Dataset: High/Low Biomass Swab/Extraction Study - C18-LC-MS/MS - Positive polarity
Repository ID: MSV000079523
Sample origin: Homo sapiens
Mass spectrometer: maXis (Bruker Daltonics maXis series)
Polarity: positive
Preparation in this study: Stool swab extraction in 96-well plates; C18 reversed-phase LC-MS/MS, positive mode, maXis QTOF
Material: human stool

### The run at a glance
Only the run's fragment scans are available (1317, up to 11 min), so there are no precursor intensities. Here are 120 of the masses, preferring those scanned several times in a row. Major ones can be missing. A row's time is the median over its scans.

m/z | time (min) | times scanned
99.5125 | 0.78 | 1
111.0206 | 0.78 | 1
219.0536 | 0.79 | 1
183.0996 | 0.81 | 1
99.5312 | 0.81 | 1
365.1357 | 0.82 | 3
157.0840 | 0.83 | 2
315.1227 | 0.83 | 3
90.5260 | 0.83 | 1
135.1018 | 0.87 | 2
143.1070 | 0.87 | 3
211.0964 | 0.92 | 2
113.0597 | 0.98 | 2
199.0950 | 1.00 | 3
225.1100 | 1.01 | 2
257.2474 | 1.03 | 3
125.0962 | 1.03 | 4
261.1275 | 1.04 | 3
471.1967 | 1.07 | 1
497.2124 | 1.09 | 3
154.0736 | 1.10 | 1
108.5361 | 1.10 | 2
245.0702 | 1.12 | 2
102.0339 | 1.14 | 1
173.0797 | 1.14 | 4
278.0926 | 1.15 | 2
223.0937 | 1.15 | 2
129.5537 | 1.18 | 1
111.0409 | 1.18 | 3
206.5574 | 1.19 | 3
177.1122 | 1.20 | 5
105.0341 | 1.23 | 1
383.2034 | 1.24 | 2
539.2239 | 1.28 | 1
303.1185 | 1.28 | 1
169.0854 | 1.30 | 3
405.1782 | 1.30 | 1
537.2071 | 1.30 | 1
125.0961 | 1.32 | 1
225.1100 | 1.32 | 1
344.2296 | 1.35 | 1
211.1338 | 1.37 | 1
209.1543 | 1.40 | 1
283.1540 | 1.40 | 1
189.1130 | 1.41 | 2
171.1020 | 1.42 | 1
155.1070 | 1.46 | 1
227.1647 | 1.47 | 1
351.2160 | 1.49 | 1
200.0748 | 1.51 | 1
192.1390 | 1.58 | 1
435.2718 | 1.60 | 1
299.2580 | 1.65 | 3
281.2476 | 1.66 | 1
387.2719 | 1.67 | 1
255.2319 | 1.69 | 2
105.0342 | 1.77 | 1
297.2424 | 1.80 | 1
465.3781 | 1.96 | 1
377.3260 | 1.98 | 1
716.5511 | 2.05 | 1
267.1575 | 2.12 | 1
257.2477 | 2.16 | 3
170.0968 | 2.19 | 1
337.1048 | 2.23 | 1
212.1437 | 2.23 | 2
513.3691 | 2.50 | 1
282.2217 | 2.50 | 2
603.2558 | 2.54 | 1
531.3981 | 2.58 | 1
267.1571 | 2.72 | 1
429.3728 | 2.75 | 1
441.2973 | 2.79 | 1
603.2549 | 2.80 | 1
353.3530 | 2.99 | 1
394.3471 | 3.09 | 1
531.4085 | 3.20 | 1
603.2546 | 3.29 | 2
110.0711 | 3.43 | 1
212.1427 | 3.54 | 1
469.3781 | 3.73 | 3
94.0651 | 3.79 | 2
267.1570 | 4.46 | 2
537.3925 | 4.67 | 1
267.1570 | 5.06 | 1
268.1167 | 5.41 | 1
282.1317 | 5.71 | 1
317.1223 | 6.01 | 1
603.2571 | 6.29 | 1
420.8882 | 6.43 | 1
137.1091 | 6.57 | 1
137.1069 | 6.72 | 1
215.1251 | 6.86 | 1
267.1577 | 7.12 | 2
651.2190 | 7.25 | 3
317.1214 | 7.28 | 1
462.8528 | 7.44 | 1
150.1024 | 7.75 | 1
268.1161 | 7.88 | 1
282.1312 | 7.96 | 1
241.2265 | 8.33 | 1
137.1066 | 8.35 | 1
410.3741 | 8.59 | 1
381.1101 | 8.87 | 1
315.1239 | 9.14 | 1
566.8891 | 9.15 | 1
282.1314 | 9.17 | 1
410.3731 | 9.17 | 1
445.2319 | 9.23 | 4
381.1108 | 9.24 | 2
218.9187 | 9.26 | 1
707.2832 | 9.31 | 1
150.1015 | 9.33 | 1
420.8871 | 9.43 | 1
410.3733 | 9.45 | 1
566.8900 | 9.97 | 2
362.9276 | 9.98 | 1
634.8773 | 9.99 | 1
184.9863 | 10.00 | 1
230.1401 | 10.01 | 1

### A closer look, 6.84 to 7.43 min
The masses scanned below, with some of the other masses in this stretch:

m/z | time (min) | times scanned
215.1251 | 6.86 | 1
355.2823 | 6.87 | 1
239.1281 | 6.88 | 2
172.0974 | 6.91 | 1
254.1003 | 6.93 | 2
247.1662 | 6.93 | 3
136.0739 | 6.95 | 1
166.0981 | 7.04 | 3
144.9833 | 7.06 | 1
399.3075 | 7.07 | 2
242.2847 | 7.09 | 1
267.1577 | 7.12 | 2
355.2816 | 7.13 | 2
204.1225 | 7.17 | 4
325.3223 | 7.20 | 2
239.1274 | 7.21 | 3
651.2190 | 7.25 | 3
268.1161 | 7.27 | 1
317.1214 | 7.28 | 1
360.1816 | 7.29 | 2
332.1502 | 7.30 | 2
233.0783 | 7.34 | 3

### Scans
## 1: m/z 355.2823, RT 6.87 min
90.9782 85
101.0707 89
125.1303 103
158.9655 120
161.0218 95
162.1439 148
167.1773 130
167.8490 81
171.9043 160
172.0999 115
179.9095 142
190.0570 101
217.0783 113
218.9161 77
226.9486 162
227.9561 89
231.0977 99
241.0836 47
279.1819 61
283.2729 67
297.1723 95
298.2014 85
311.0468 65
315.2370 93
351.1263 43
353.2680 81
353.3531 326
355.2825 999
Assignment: Tentative composition C19H40NaO4+. Another ion of the same compound would help confirm this. Some main peaks are unassigned, so the spectrum may be mixed.

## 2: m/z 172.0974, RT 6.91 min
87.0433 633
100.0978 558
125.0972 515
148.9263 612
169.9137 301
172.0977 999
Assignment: Tentative composition C8H14NO3+.

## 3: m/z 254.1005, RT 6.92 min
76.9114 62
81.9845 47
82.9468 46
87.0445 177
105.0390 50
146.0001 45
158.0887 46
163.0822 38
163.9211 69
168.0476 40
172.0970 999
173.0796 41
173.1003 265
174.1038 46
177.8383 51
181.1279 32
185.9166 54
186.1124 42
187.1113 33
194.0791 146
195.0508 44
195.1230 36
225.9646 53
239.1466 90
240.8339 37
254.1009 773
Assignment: Mass differences fit C2H4O2 to 194.0791. Fragments with one fitting formula: 87.0445 C4H7O2+.

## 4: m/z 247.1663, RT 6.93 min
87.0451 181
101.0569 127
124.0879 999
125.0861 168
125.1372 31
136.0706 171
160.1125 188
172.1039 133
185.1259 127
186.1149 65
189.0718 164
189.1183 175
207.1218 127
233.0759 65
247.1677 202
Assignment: The ion at 124.0879 would be the monomer if this is a proton-bound dimer. Fragments with one fitting formula: 87.0451 C4H7O2+.

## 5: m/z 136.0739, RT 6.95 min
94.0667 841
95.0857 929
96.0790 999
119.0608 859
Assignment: Tentative composition C6H11NNaO+. Another ion of the same compound would help confirm this.
Assigned peaks: 94.0667 C6H8N+

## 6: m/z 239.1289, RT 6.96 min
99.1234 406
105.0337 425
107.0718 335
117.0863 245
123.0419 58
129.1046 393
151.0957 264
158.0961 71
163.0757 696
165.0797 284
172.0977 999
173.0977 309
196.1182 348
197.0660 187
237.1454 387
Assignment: Composition C13H19O4+; not identified further. A better scan would help confirm this.

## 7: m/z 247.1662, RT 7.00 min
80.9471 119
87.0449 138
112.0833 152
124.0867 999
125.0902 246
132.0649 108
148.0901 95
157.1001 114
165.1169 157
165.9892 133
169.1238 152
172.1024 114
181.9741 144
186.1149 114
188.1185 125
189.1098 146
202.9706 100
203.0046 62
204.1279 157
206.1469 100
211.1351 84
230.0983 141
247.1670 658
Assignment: The ion at 124.0867 would be the monomer if this is a proton-bound dimer. Fragments with one fitting formula: 169.1238 C10H17O2+, 132.0649 C5H10NO3+, 87.0449 C4H7O2+.

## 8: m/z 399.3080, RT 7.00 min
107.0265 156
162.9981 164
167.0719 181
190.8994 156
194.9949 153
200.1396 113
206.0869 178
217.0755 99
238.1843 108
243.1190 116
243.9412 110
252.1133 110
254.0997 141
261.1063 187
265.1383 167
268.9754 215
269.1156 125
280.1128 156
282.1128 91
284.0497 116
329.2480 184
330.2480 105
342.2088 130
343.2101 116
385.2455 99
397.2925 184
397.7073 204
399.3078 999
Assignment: Composition C21H44NaO5+; not identified further. Another ion of the same compound would help confirm this. Some main peaks are unassigned, so the spectrum may be mixed.

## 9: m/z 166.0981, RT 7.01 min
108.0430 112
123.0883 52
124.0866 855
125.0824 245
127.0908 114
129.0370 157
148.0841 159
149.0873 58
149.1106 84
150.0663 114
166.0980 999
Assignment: Likely formula C8H11N3O ([M+H]+, ion C8H12N3O+).
Possible structures for C8H11N3O [M+H]+ (probability): N-(4,6-dimethylpyrimidin-2-yl)acetamide, CC(=O)Nc1nc(C)cc(C)n1 (0.18); N-(2,4-diaminophenyl)acetamide, CC(=O)Nc1ccc(N)cc1N (0.05); not listed (0.77)
Assigned peaks: 108.0430 C6H6NO+; 124.0866 C6H10N3+; 150.0663 C7H8N3O+; 166.0980 C8H12N3O+ precursor

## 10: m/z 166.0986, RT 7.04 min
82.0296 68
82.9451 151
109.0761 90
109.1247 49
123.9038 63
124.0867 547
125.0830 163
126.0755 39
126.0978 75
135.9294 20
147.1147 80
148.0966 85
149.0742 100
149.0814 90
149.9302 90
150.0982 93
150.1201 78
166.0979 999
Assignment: Composition C8H12N3O+; not identified further. A better scan would help confirm this.

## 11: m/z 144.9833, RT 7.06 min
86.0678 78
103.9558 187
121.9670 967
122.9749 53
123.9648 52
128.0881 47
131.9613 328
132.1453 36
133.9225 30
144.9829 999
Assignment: Likely inorganic or metal-containing ion.

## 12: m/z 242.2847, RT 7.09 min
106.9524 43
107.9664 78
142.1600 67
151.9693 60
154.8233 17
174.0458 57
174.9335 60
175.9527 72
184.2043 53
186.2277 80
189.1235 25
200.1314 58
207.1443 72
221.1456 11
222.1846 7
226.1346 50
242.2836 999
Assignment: Tentative composition C16H36N+.

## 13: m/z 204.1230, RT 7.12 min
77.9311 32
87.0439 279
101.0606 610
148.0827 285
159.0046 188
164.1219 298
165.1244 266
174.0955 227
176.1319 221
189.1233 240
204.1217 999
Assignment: Tentative composition C9H18NO4+.

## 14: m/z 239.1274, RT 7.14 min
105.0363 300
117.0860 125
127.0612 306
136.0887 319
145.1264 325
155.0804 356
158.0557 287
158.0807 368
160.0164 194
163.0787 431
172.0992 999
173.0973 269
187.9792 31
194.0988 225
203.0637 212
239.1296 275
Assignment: Tentative composition C13H19O4+. A better scan would help confirm this. Some main peaks are unassigned, so the spectrum may be mixed.

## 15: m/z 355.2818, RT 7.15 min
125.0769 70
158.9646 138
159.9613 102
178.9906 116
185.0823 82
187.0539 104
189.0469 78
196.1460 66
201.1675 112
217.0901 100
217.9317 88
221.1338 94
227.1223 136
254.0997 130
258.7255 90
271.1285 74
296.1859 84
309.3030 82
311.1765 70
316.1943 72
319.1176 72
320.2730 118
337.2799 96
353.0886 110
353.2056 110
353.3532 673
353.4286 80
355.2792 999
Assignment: Tentative composition C19H40NaO4+. Another ion of the same compound would help confirm this. Some main peaks are unassigned, so the spectrum may be mixed.

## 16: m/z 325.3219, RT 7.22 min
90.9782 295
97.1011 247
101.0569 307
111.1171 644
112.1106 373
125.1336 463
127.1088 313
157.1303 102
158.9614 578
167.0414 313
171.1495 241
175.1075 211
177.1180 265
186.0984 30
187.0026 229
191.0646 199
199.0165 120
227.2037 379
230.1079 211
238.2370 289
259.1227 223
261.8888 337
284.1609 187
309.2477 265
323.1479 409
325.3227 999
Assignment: Fragments with one fitting formula: 125.1336 C9H17+, 111.1171 C8H15+, 97.1011 C7H13+.

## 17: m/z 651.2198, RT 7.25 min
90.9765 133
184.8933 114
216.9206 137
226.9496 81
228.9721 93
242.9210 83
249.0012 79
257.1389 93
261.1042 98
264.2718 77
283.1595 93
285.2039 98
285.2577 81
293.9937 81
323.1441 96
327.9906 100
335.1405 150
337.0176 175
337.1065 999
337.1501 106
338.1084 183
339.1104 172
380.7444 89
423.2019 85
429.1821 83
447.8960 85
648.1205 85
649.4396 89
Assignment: Tentatively Diethylene glycol dibenzoate, O=C(OCCOCCOC(=O)c1ccccc1)c1ccccc1 (C18H18O5, [2M+Na]+). Another ion of the same compound would help confirm this.
Assigned peaks: 257.1389 C13H21O5+

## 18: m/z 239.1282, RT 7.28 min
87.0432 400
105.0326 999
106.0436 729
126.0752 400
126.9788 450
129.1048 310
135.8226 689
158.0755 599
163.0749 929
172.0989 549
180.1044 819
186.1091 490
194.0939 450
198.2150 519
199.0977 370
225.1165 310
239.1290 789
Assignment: Tentative composition C13H19O4+. A better scan would help confirm this.

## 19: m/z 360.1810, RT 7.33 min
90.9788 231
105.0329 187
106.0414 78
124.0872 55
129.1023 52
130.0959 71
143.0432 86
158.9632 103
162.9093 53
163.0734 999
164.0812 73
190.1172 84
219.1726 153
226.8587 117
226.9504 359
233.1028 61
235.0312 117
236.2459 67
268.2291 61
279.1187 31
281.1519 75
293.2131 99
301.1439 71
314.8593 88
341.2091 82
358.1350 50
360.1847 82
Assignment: Tentative composition C20H26NO5+. A better scan would help confirm this. Some main peaks are unassigned, so the spectrum may be mixed.

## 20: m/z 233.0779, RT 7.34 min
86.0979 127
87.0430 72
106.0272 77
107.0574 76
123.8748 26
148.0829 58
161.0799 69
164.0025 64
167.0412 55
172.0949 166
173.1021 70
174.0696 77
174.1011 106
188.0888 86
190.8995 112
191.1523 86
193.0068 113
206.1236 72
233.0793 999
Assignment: Fragments with one fitting formula: 87.0430 C4H7O2+.

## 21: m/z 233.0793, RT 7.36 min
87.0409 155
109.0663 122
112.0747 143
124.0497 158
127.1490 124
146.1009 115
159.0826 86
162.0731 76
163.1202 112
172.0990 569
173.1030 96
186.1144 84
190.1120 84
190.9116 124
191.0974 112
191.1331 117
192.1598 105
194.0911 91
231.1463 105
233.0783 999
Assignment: Fragments with one fitting formula: 109.0663 C7H9O+.

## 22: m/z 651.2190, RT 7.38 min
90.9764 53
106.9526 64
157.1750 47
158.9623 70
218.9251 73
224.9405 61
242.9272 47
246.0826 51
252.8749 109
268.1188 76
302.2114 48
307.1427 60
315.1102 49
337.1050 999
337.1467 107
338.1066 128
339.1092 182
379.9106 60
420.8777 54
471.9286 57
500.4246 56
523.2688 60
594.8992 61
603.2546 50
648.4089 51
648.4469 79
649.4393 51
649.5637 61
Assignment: Tentative composition C36H36NaO10+. Another ion of the same compound would help confirm this.
Assigned peaks: 315.1102 C14H19O8+

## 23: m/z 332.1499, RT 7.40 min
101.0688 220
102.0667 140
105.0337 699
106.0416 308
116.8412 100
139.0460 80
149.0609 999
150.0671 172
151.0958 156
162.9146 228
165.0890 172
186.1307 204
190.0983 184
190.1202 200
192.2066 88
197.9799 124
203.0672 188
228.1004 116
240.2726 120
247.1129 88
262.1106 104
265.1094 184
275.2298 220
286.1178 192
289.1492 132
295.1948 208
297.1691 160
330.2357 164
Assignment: Tentative composition C18H22NO5+.
Assigned peaks: 105.0337 C7H5O+; 149.0609 C9H9O2+; 151.0958 C6H15O4+; 228.1004 C14H14NO2+

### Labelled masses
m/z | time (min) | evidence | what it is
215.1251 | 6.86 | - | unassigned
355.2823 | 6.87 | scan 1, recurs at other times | tentatively C19H40NaO4+ (the spectrum may be mixed) (perhaps background, or a peak's tail)
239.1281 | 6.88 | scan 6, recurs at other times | probably C13H19O4+ (perhaps background, or a peak's tail)
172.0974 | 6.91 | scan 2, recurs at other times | tentatively C8H14NO3+ (perhaps background, or a peak's tail)
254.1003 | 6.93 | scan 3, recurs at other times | unassigned (perhaps background, or a peak's tail)
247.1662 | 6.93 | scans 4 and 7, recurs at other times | unassigned (perhaps background, or a peak's tail)
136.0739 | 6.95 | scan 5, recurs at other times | tentatively C6H11NNaO+ (perhaps background, or a peak's tail)
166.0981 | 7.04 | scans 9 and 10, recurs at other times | probably C8H11N3O [M+H]+ (perhaps background, or a peak's tail)
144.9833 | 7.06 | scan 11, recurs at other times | probably an inorganic or metal-containing ion (perhaps background, or a peak's tail)
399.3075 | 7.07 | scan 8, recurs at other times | probably C21H44NaO5+ (the spectrum may be mixed) (perhaps background, or a peak's tail)
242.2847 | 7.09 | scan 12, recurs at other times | tentatively C16H36N+ (perhaps background, or a peak's tail)
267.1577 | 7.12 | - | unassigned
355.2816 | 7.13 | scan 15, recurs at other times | tentatively C19H40NaO4+ (the spectrum may be mixed) (perhaps background, or a peak's tail)
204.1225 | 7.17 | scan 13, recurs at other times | tentatively C9H18NO4+ (perhaps background, or a peak's tail)
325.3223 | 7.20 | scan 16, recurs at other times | unassigned (perhaps background, or a peak's tail)
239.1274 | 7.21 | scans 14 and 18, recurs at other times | tentatively C13H19O4+ (the spectrum may be mixed) (perhaps background, or a peak's tail)
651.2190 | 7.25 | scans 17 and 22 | tentatively Diethylene glycol dibenzoate, C18H18O5 [2M+Na]+, usually a lab contaminant
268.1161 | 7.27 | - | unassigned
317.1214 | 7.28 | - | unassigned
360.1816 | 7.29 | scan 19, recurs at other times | tentatively C20H26NO5+ (the spectrum may be mixed) (perhaps background, or a peak's tail)
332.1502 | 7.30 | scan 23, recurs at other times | tentatively C18H22NO5+ (perhaps background, or a peak's tail)
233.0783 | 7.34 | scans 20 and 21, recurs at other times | unassigned (perhaps background, or a peak's tail)